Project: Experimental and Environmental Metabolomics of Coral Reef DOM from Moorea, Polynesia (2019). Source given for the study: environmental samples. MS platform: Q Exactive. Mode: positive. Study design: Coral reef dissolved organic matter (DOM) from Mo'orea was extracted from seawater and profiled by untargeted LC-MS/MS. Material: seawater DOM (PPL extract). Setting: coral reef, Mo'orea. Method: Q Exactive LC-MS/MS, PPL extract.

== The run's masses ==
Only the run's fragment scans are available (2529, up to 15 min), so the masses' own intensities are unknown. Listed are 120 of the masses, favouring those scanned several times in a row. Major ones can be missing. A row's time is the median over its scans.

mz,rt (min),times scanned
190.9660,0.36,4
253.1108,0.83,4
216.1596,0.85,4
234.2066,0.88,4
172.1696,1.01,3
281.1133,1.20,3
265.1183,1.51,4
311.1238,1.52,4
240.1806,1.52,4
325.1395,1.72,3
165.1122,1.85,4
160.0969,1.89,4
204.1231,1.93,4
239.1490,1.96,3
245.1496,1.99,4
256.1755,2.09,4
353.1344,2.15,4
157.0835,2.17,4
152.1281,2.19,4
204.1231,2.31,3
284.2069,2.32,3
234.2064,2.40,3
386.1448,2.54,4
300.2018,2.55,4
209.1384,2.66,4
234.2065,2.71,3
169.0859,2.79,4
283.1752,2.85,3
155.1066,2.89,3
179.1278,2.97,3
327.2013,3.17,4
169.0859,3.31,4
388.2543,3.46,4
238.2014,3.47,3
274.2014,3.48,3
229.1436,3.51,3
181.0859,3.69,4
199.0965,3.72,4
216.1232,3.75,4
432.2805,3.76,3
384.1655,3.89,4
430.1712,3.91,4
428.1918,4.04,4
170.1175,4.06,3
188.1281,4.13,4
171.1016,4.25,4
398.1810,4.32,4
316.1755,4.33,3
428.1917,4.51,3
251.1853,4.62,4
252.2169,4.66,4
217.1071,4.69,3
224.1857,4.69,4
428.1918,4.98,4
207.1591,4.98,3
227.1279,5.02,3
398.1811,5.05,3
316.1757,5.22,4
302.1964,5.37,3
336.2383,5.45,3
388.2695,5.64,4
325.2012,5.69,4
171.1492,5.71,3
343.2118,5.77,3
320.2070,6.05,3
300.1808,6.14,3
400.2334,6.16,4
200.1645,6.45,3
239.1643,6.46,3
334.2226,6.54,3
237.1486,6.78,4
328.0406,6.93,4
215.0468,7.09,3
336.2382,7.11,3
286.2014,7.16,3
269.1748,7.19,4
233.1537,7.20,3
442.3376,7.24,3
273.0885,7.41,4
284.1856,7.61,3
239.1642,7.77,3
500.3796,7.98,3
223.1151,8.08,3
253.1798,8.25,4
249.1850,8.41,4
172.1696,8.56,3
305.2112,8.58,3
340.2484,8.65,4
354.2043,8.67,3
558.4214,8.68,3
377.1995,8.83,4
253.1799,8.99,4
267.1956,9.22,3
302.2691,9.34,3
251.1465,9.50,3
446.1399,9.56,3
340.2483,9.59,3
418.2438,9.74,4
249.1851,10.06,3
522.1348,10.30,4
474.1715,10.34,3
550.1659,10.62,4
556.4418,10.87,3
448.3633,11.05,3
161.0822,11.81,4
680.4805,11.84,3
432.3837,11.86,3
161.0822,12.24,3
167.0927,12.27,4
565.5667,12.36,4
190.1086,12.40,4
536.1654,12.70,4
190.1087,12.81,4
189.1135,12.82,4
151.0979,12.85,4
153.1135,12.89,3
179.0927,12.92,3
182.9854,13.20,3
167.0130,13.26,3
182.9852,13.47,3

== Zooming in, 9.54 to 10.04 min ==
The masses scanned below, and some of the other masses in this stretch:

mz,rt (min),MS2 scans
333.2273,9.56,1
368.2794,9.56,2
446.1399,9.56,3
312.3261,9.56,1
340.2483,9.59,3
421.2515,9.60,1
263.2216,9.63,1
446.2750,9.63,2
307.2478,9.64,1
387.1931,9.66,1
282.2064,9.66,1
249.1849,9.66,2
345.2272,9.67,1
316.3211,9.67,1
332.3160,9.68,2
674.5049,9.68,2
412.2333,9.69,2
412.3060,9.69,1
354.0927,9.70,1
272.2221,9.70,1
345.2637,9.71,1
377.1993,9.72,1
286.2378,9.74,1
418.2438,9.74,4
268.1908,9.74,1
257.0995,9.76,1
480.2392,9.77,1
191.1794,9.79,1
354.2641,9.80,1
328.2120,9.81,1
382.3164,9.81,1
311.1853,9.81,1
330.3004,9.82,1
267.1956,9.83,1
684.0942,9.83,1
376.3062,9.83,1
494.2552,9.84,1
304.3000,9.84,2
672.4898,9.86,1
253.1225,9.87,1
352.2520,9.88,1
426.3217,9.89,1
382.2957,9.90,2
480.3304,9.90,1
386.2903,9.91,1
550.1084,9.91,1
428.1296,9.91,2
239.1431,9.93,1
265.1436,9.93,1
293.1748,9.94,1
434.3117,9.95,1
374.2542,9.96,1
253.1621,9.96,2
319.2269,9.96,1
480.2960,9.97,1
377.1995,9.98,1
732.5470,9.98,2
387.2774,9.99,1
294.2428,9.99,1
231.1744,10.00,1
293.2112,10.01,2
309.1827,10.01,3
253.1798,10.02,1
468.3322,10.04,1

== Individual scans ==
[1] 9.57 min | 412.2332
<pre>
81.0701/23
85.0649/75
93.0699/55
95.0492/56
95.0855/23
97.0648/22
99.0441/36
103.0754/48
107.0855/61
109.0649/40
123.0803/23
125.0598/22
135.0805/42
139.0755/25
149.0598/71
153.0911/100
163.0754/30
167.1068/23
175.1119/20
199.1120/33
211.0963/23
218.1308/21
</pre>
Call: C21H34NO7+; most likely C21H30O7 as [M+NH4]+. No structure assigned. Estimated probability 0.89.
Chance of each structure for C21H33NO7 [M+H]+: COC1COC(=O)CC=CC(C)C(OC)COC(=O)C(C)NC(=O)CC=CC1C (0.14); not listed (0.86)
Peak assignments: 218.1308: C14H18O2+•; 211.0963: C11H15O4+; 199.1120: C14H15O+; 175.1119: C12H15O+; 167.1068: C10H15O2+; 163.0754: C10H11O2+; 153.0911: C9H13O2+; 149.0598: C9H9O2+; 139.0755: C8H11O2+; 135.0805: C9H11O+; 125.0598: C7H9O2+; 123.0803: C8H11O+; 109.0649: C7H9O+; 107.0855: C8H11+; 103.0754: C5H11O2+; 99.0441: C5H7O2+; 97.0648: C6H9O+; 95.0855: C7H11+; 95.0492: C6H7O+; 93.0699: C7H9+; 85.0649: C5H9O+; 81.0701: C6H9+

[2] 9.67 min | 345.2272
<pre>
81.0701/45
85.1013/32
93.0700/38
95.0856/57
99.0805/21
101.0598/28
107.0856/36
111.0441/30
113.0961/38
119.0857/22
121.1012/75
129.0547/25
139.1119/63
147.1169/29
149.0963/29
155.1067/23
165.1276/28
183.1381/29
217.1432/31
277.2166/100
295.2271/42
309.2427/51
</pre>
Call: C18H33O6+; most likely C18H32O6 as [M+H]+. No structure assigned. Estimated probability 0.80.
Peak assignments: 217.1432: C11H21O4+; 183.1381: C11H19O2+; 165.1276: C11H17O+; 155.1067: C9H15O2+; 149.0963: C10H13O+; 147.1169: C11H15+; 139.1119: C9H15O+; 129.0547: C6H9O3+; 119.0857: C9H11+; 113.0961: C7H13O+; 111.0441: C6H7O2+; 107.0856: C8H11+; 101.0598: C5H9O2+; 99.0805: C6H11O+; 95.0856: C7H11+; 93.0700: C7H9+; 85.1013: C6H13+; 81.0701: C6H9+

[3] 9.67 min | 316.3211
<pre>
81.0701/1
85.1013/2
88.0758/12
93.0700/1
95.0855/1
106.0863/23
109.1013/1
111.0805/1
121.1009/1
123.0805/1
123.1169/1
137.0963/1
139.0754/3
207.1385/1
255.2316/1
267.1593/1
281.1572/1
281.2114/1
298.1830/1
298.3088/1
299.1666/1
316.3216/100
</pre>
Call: Composition C19H42NO2+; not identified further. Estimated probability 1.00.
Peak assignments: 316.3216: C19H42NO2+ precursor; 109.1013: C8H13+; 95.0855: C7H11+; 93.0700: C7H9+; 85.1013: C6H13+; 81.0701: C6H9+

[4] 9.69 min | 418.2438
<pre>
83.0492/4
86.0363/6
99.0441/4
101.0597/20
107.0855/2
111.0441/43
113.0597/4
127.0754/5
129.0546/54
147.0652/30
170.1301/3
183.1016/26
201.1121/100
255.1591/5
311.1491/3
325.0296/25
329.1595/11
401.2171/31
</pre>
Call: Composition C20H36NO8+; not identified further. Estimated probability 1.00.
Peak assignments: 401.2171: C20H33O8+ (NH3 lost); 329.1595: C16H25O7+ (C4H11NO lost); 255.1591: C14H23O4+; 201.1121: C10H17O4+; 183.1016: C10H15O3+; 147.0652: C6H11O4+; 129.0546: C6H9O3+; 127.0754: C7H11O2+; 113.0597: C6H9O2+; 111.0441: C6H7O2+; 101.0597: C5H9O2+; 83.0492: C5H7O+

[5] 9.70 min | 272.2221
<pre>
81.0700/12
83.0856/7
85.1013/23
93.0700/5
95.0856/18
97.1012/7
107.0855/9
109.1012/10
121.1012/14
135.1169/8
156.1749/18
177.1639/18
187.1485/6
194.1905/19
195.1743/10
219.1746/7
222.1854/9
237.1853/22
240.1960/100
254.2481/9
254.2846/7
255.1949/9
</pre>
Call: Composition C15H30NO3+; not identified further. Estimated probability 1.00.
Peak assignments: 255.1949: C15H27O3+ (NH3 lost); 240.1960: C14H26NO2+ (CH4O lost); 237.1853: C15H25O2+ (H2O + NH3 lost); 222.1854: C14H24NO+; 219.1746: C15H23O+ (2 H2O + NH3 lost); 195.1743: C13H23O+ (C2H7NO2 lost); 194.1905: C13H24N+ (C2H6O3 lost); 187.1485: C14H19+; 177.1639: C13H21+; 156.1749: C10H22N+; 135.1169: C10H15+; 109.1012: C8H13+; 107.0855: C8H11+; 97.1012: C7H13+; 95.0856: C7H11+; 93.0700: C7H9+; 85.1013: C6H13+; 83.0856: C6H11+; 81.0700: C6H9+

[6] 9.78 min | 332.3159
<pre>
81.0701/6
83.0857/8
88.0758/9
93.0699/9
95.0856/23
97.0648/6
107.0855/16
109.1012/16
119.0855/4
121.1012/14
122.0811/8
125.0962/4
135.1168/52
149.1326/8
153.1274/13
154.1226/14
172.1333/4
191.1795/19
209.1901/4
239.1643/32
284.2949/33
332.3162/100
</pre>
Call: Ion formula probably C19H42NO3+. A better scan would help confirm this. Estimated probability 0.69.
Peak assignments: 332.3162: C19H42NO3+ precursor; 284.2949: C18H38NO+ (CH4O2 lost); 172.1333: C9H18NO2+; 154.1226: C9H16NO+; 153.1274: C10H17O+; 149.1326: C11H17+; 135.1168: C10H15+; 125.0962: C8H13O+; 122.0811: C4H12NO3+; 119.0855: C9H11+; 109.1012: C8H13+; 107.0855: C8H11+; 97.0648: C6H9O+; 95.0856: C7H11+; 93.0699: C7H9+; 88.0758: C4H10NO+; 83.0857: C6H11+; 81.0701: C6H9+

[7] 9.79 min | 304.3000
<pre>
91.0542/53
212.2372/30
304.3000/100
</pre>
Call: [M]+ of C21H38N: Benzododecinium, CCCCCCCCCCCC[N+](C)(C)Cc1ccccc1, or an isomer much like it. Estimated probability 0.97. Class: Benzene and substituted derivatives.
Peak assignments: 304.3000: C21H38N+ precursor; 212.2372: C14H30N+ (C7H8 lost); 91.0542: C7H7+

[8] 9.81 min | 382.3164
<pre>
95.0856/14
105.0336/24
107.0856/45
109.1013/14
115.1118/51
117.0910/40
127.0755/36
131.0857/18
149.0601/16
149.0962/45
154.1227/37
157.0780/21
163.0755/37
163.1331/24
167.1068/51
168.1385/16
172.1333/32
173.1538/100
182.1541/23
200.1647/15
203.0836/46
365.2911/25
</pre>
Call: Ion formula probably C19H44NO6+. A better scan would help confirm this. Estimated probability 0.87.
Peak assignments: 200.1647: C11H22NO2+; 182.1541: C11H20NO+; 173.1538: C10H21O2+; 172.1333: C9H18NO2+; 168.1385: C10H18NO+; 167.1068: C10H15O2+; 163.1331: C8H19O3+; 154.1227: C9H16NO+; 149.0962: C10H13O+; 131.0857: C10H11+; 127.0755: C7H11O2+; 117.0910: C6H13O2+; 115.1118: C7H15O+; 109.1013: C8H13+; 107.0856: C8H11+; 105.0336: C7H5O+; 95.0856: C7H11+

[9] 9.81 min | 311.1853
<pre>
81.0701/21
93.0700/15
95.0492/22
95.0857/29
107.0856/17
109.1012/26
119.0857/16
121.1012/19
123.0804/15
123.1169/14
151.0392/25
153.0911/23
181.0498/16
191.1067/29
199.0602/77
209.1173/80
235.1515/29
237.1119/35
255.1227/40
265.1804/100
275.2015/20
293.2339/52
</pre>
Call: C17H27O5+; most likely C17H26O5 as [M+H]+. No structure assigned. Estimated probability 0.88.
Peak assignments: 265.1804: C16H25O3+ (CH2O2 lost); 255.1227: C13H19O5+ (C4H8 lost); 237.1119: C13H17O4+ (C4H10O lost); 209.1173: C12H17O3+; 199.0602: C9H11O5+; 191.1067: C12H15O2+; 181.0498: C9H9O4+; 153.0911: C9H13O2+; 151.0392: C8H7O3+; 123.1169: C9H15+; 123.0804: C8H11O+; 119.0857: C9H11+; 109.1012: C8H13+; 107.0856: C8H11+; 95.0857: C7H11+; 95.0492: C6H7O+; 93.0700: C7H9+; 81.0701: C6H9+

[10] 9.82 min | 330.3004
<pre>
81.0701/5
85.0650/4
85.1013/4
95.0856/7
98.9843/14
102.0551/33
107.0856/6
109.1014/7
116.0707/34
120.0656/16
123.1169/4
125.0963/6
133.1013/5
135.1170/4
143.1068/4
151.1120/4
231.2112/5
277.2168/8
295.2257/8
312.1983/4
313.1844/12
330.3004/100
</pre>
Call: [M+H]+ of C19H39NO3; a weak lead is CCCCCCCCCCCCCCCNC(C(=O)O)C(C)O or something close to it. Estimated probability 0.52.
Peak assignments: 330.3004: C19H40NO3+ precursor; 231.2112: C17H27+; 151.1120: C10H15O+; 143.1068: C8H15O2+; 135.1170: C10H15+; 133.1013: C10H13+; 125.0963: C8H13O+; 123.1169: C9H15+; 120.0656: C4H10NO3+; 116.0707: C5H10NO2+; 109.1014: C8H13+; 107.0856: C8H11+; 102.0551: C4H8NO2+; 95.0856: C7H11+; 85.1013: C6H13+; 85.0650: C5H9O+; 81.0701: C6H9+

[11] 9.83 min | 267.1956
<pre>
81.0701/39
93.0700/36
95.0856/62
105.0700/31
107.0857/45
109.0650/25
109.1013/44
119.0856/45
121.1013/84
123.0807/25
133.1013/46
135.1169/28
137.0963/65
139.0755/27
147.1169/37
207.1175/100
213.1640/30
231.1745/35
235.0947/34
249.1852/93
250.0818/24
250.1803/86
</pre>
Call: C16H27O3+; most likely C16H26O3 as [M+H]+. No structure assigned. Estimated probability 0.92.
Peak assignments: 249.1852: C16H25O2+ (H2O lost); 231.1745: C16H23O+ (2 H2O lost); 213.1640: C16H21+ (3 H2O lost); 147.1169: C11H15+; 139.0755: C8H11O2+; 137.0963: C9H13O+; 135.1169: C10H15+; 133.1013: C10H13+; 123.0807: C8H11O+; 119.0856: C9H11+; 109.1013: C8H13+; 109.0650: C7H9O+; 107.0857: C8H11+; 105.0700: C8H9+; 95.0856: C7H11+; 93.0700: C7H9+; 81.0701: C6H9+

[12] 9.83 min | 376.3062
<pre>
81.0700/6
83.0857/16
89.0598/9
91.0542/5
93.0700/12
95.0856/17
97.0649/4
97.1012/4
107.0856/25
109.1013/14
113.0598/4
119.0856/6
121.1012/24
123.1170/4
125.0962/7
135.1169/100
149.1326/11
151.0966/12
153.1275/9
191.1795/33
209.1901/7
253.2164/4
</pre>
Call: C20H42NO5+; most likely C20H38O5 as [M+NH4]+. No structure assigned. Estimated probability 0.88.
Peak assignments: 191.1795: C14H23+; 153.1275: C10H17O+; 151.0966: C6H15O4+; 149.1326: C11H17+; 135.1169: C10H15+; 125.0962: C8H13O+; 119.0856: C9H11+; 109.1013: C8H13+; 107.0856: C8H11+; 97.0649: C6H9O+; 95.0856: C7H11+; 93.0700: C7H9+; 91.0542: C7H7+; 83.0857: C6H11+; 81.0700: C6H9+

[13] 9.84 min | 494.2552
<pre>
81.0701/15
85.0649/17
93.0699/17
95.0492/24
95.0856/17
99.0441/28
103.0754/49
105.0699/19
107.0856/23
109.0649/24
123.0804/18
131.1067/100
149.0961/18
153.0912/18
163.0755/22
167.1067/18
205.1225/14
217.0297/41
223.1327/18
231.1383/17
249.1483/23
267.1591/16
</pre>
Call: Small ions: 167.1067 C10H15O2+, 153.0912 C9H13O2+, 149.0961 C10H13O+, 131.1067 C7H15O2+, 123.0804 C8H11O+, 109.0649 C7H9O+, 107.0856 C8H11+, 105.0699 C8H9+, 103.0754 C5H11O2+, 99.0441 C5H7O2+, 95.0856 C7H11+, 95.0492 C6H7O+, 93.0699 C7H9+, 85.0649 C5H9O+, 81.0701 C6H9+. No confident formula. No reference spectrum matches.

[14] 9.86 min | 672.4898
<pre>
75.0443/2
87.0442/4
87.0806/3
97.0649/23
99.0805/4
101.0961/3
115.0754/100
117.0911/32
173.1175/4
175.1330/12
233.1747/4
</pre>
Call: C33H70NO12+; most likely C33H66O12 as [M+NH4]+. No structure assigned. Estimated probability 0.85.
Chance of each structure for C33H66O12 [M+NH4]+: CC(O)COC(C)COC(C)COC(C)COC(C)COC(C)COC(C)COC(C)COC(C)COC(C)COCC1CO1 (in silico) (0.13); not listed (0.87)
Peak assignments: 233.1747: C12H25O4+; 175.1330: C9H19O3+; 173.1175: C9H17O3+; 117.0911: C6H13O2+; 115.0754: C6H11O2+; 99.0805: C6H11O+; 97.0649: C6H9O+

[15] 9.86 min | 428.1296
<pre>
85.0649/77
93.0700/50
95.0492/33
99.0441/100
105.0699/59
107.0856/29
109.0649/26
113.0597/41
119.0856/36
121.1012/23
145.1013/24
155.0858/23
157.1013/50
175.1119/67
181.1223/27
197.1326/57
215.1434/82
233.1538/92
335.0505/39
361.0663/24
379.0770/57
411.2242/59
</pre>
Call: Tentative formulas, best first: C17H22N3O10+ 0.72. Top candidate: [M+H]+ of C17H21N3O10. Assuming C17H22N3O10+: assigned ions: 379.0770 C16H15N2O9+, 361.0663 C16H13N2O8+, 335.0505 C14H11N2O8+, 233.1538 C15H21O2+, 215.1434 C15H19O+, 197.1326 C15H17+, 181.1223 C11H17O2+, 175.1119 C12H15O+, 157.1013 C12H13+, 155.0858 C12H11+, 145.1013 C11H13+, 119.0856 C9H11+, 113.0597 C6H9O2+, 109.0649 C7H9O+, 107.0856 C8H11+, 105.0699 C8H9+, 99.0441 C5H7O2+, 95.0492 C6H7O+, 93.0700 C7H9+, 85.0649 C5H9O+. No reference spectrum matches.

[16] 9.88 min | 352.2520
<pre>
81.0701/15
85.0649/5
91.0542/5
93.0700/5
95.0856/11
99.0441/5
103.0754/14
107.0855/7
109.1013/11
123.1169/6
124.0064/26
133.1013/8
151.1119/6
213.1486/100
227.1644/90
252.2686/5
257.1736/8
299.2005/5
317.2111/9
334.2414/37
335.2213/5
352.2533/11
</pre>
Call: C17H38NO4S+; most likely C17H37NO4S as [M+H]+. No structure assigned. Much of the strong signal is not assigned to this ion.

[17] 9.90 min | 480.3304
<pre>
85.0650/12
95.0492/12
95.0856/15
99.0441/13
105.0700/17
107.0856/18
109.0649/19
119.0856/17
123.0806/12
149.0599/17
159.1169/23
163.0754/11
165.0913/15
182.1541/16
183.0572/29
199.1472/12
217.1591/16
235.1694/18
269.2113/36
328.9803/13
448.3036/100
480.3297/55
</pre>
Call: Precursor loses CH4O to 448.3036. Small ions: 165.0913 C10H13O2+, 159.1169 C12H15+, 123.0806 C8H11O+, 119.0856 C9H11+, 109.0649 C7H9O+, 107.0856 C8H11+, 105.0700 C8H9+, 99.0441 C5H7O2+, 95.0856 C7H11+, 95.0492 C6H7O+, 85.0650 C5H9O+. No confident formula. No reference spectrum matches.

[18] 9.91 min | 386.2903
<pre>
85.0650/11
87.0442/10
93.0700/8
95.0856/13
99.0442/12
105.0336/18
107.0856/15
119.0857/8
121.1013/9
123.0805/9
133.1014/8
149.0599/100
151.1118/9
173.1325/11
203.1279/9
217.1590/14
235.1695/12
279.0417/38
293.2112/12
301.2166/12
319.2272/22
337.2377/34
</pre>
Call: Ion formula probably C21H40NO5+. Estimated probability 0.51.
Peak assignments: 337.2377: C20H33O4+; 319.2272: C20H31O3+; 301.2166: C20H29O2+; 293.2112: C18H29O3+; 203.1279: C10H19O4+; 173.1325: C13H17+; 151.1118: C10H15O+; 149.0599: C9H9O2+; 133.1014: C10H13+; 123.0805: C8H11O+; 119.0857: C9H11+; 107.0856: C8H11+; 105.0336: C7H5O+; 99.0442: C5H7O2+; 95.0856: C7H11+; 93.0700: C7H9+; 87.0442: C4H7O2+; 85.0650: C5H9O+

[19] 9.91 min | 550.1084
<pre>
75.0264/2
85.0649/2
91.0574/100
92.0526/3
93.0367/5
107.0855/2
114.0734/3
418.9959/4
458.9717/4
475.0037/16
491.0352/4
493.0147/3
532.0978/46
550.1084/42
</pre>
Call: Precursor loses H2O to 532.0978. Tentative formulas, best first: C28H25NO7PS+ 0.69; C17H28NO17S+ 0.28. Top candidate: [M+H]+ of C28H24NO7PS. Assuming C28H25NO7PS+: fragments: 532.0978 C28H23NO6PS+, 93.0367 C3H9OS+, 91.0574 C4H11S+. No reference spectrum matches.

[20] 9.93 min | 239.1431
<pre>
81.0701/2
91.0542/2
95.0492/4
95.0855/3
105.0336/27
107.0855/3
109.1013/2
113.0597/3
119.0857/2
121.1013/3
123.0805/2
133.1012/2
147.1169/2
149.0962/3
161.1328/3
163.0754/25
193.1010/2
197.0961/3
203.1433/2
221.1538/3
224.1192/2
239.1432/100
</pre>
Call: Ion formula probably C17H19O+. Estimated probability 0.75.
Peak assignments: 239.1432: C17H19O+ precursor; 197.0961: C14H13O+ (C3H6 lost); 193.1010: C15H13+ (C2H6O lost); 149.0962: C10H13O+ (C7H6 lost); 147.1169: C11H15+ (C6H4O lost); 133.1012: C10H13+; 123.0805: C8H11O+; 119.0857: C9H11+; 109.1013: C8H13+; 107.0855: C8H11+; 105.0336: C7H5O+; 95.0855: C7H11+; 95.0492: C6H7O+; 91.0542: C7H7+; 81.0701: C6H9+

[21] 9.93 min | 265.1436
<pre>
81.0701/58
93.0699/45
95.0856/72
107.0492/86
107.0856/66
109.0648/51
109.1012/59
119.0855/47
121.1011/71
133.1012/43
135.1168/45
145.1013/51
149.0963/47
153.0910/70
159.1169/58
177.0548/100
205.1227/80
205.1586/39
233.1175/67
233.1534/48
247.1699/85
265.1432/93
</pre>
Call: C15H21O4+; most likely C15H20O4 as [M+H]+. No structure assigned. A better scan would help confirm this. Estimated probability 0.78.
Peak assignments: 265.1432: C15H21O4+ precursor; 233.1175: C14H17O3+ (CH4O lost); 205.1227: C13H17O2+ (C2H4O2 lost); 177.0548: C10H9O3+ (C5H12O lost); 159.1169: C12H15+; 153.0910: C9H13O2+; 149.0963: C10H13O+; 145.1013: C11H13+; 135.1168: C10H15+; 133.1012: C10H13+; 119.0855: C9H11+; 109.1012: C8H13+; 109.0648: C7H9O+; 107.0856: C8H11+; 107.0492: C7H7O+; 95.0856: C7H11+; 93.0699: C7H9+; 81.0701: C6H9+

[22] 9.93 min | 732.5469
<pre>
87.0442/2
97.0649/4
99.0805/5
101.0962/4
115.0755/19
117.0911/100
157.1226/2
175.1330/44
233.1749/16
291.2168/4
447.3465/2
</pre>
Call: [M+NH4]+ of C36H74O13, probably PPG (12), CC(O)COC(C)COC(C)COC(C)COC(C)COC(C)COC(C)COC(C)COC(C)COC(C)COC(C)COC(C)CO. Estimated probability 0.89. Class: Organooxygen compounds.
Chance of each structure for C36H74O13 [M+NH4]+: PPG (12), CC(O)COC(C)COC(C)COC(C)COC(C)COC(C)COC(C)COC(C)COC(C)COC(C)COC(C)COC(C)CO (0.89); not listed (0.11)
Peak assignments: 233.1749: C12H25O4+; 175.1330: C9H19O3+; 117.0911: C6H13O2+; 115.0755: C6H11O2+; 101.0962: C6H13O+; 99.0805: C6H11O+

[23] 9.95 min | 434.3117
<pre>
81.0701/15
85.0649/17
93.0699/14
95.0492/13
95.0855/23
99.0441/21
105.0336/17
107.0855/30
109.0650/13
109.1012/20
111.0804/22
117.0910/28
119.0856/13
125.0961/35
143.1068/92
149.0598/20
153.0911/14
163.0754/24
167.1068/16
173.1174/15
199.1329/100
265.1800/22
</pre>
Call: C22H44NO7+; most likely C22H40O7 as [M+NH4]+. No structure assigned. Estimated probability 0.85.
Peak assignments: 199.1329: C11H19O3+; 173.1174: C9H17O3+; 167.1068: C10H15O2+; 163.0754: C10H11O2+; 153.0911: C9H13O2+; 149.0598: C9H9O2+; 143.1068: C8H15O2+; 125.0961: C8H13O+; 119.0856: C9H11+; 117.0910: C6H13O2+; 111.0804: C7H11O+; 109.1012: C8H13+; 109.0650: C7H9O+; 107.0855: C8H11+; 105.0336: C7H5O+; 99.0441: C5H7O2+; 95.0855: C7H11+; 95.0492: C6H7O+; 93.0699: C7H9+; 85.0649: C5H9O+; 81.0701: C6H9+

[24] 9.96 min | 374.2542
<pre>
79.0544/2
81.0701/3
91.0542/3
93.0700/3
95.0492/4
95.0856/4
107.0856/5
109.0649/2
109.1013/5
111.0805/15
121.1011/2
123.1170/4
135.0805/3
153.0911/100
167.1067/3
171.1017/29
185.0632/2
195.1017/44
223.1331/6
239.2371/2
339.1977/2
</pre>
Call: C19H36NO6+; most likely C19H32O6 as [M+NH4]+. No structure assigned. Estimated probability 0.89.
Peak assignments: 195.1017: C11H15O3+; 171.1017: C9H15O3+; 153.0911: C9H13O2+; 123.1170: C9H15+; 111.0805: C7H11O+; 109.1013: C8H13+; 107.0856: C8H11+

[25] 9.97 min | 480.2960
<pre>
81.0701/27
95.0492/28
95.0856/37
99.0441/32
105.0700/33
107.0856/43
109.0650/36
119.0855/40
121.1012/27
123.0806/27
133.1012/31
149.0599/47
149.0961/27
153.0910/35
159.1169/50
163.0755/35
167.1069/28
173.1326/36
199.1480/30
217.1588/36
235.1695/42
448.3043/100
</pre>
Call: Composition C26H42NO7+; not identified further. Estimated probability 0.97.
Peak assignments: 235.1695: C15H23O2+; 217.1588: C15H21O+; 199.1480: C15H19+; 173.1326: C13H17+; 167.1069: C10H15O2+; 163.0755: C10H11O2+; 159.1169: C12H15+; 153.0910: C9H13O2+; 149.0961: C10H13O+; 149.0599: C9H9O2+; 133.1012: C10H13+; 123.0806: C8H11O+; 119.0855: C9H11+; 109.0650: C7H9O+; 107.0856: C8H11+; 105.0700: C8H9+; 99.0441: C5H7O2+; 95.0856: C7H11+; 95.0492: C6H7O+; 81.0701: C6H9+

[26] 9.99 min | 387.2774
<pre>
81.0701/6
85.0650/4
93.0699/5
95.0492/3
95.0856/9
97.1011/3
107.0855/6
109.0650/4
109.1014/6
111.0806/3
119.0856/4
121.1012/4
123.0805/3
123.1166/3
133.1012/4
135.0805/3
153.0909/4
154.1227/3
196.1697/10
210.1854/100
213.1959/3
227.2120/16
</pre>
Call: Small ions: 109.1014 C8H13+, 107.0855 C8H11+, 95.0856 C7H11+, 93.0699 C7H9+, 81.0701 C6H9+. Tentative formulas, best first: C21H40ClN2O2+ 0.13. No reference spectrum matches.

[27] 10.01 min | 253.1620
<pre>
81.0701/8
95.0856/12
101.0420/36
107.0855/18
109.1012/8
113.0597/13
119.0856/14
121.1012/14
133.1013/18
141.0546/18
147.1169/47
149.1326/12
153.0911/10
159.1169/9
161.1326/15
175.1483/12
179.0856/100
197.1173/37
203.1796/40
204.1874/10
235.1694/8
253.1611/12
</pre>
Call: Ion formula probably C15H25OS+. A better scan would help confirm this. Estimated probability 0.74.
Peak assignments: 253.1611: C15H25OS+ precursor; 203.1796: C15H23+ (H2OS lost); 175.1483: C13H19+ (C2H6OS lost); 161.1326: C12H17+ (C3H8OS lost); 159.1169: C12H15+; 149.1326: C11H17+; 147.1169: C11H15+; 133.1013: C10H13+; 119.0856: C9H11+; 109.1012: C8H13+; 107.0855: C8H11+; 101.0420: C5H9S+; 95.0856: C7H11+; 81.0701: C6H9+

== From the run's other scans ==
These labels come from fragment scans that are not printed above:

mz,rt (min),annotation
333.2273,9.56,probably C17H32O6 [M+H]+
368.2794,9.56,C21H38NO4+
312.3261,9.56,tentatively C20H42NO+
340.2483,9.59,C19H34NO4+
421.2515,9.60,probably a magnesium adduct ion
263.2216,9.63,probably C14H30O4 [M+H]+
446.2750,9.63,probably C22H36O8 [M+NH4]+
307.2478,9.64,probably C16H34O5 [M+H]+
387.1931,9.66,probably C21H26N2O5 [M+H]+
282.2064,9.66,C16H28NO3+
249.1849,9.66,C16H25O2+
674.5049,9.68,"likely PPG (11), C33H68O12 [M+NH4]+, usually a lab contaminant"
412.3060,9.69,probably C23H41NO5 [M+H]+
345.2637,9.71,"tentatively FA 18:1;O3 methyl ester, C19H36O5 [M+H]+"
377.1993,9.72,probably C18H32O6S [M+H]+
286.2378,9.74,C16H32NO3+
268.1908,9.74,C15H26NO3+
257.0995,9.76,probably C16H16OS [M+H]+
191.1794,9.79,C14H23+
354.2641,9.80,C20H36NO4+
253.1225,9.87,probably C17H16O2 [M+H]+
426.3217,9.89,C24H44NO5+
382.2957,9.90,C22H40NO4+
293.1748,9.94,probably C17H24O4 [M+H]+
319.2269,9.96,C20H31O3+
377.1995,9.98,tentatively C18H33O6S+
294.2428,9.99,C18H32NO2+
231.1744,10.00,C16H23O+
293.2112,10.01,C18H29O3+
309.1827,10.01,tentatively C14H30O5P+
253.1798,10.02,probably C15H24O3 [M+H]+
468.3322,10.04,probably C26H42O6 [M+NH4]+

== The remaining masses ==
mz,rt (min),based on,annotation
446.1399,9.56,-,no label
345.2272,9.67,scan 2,probably C18H32O6 [M+H]+
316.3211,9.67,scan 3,C19H42NO2+
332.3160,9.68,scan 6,tentatively C19H42NO3+
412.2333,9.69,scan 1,probably C21H30O7 [M+NH4]+
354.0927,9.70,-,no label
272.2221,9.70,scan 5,C15H30NO3+
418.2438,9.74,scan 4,C20H36NO8+
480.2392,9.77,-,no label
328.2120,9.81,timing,probably [M+NH4]+ of the molecule that gives 311.1853 (C17H26O5)
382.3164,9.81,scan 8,tentatively C19H44NO6+
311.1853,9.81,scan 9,probably C17H26O5 [M+H]+
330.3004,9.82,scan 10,"tentatively CCCCCCCCCCCCCCCNC(C(=O)O)C(C)O or an isomer, C19H39NO3 [M+H]+"
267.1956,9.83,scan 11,probably C16H26O3 [M+H]+
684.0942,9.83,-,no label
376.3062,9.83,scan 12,probably C20H38O5 [M+NH4]+
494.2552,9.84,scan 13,no label
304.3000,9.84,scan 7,"Benzododecinium or an isomer, C21H38N [M]+, usually a lab contaminant"
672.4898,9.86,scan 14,probably C33H66O12 [M+NH4]+
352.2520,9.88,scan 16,probably C17H37NO4S [M+H]+ (the spectrum may be mixed)
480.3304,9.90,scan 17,no label
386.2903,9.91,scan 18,tentatively C21H40NO5+
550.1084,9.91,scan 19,no label
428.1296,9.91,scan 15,no label
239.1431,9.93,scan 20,tentatively C17H19O+
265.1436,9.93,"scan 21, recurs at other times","probably C15H20O4 [M+H]+ (perhaps background, or a peak's tail)"
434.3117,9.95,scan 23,probably C22H40O7 [M+NH4]+
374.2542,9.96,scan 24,probably C19H32O6 [M+NH4]+
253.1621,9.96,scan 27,tentatively C15H25OS+
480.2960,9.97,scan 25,C26H42NO7+
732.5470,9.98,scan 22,"likely PPG (12), C36H74O13 [M+NH4]+, usually a lab contaminant"
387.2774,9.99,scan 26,no label

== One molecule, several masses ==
- At 9.81 min, 2 masses probably come from one molecule, C17H26O5: 311.1853 [M+H]+ and 328.2120 [M+NH4]+.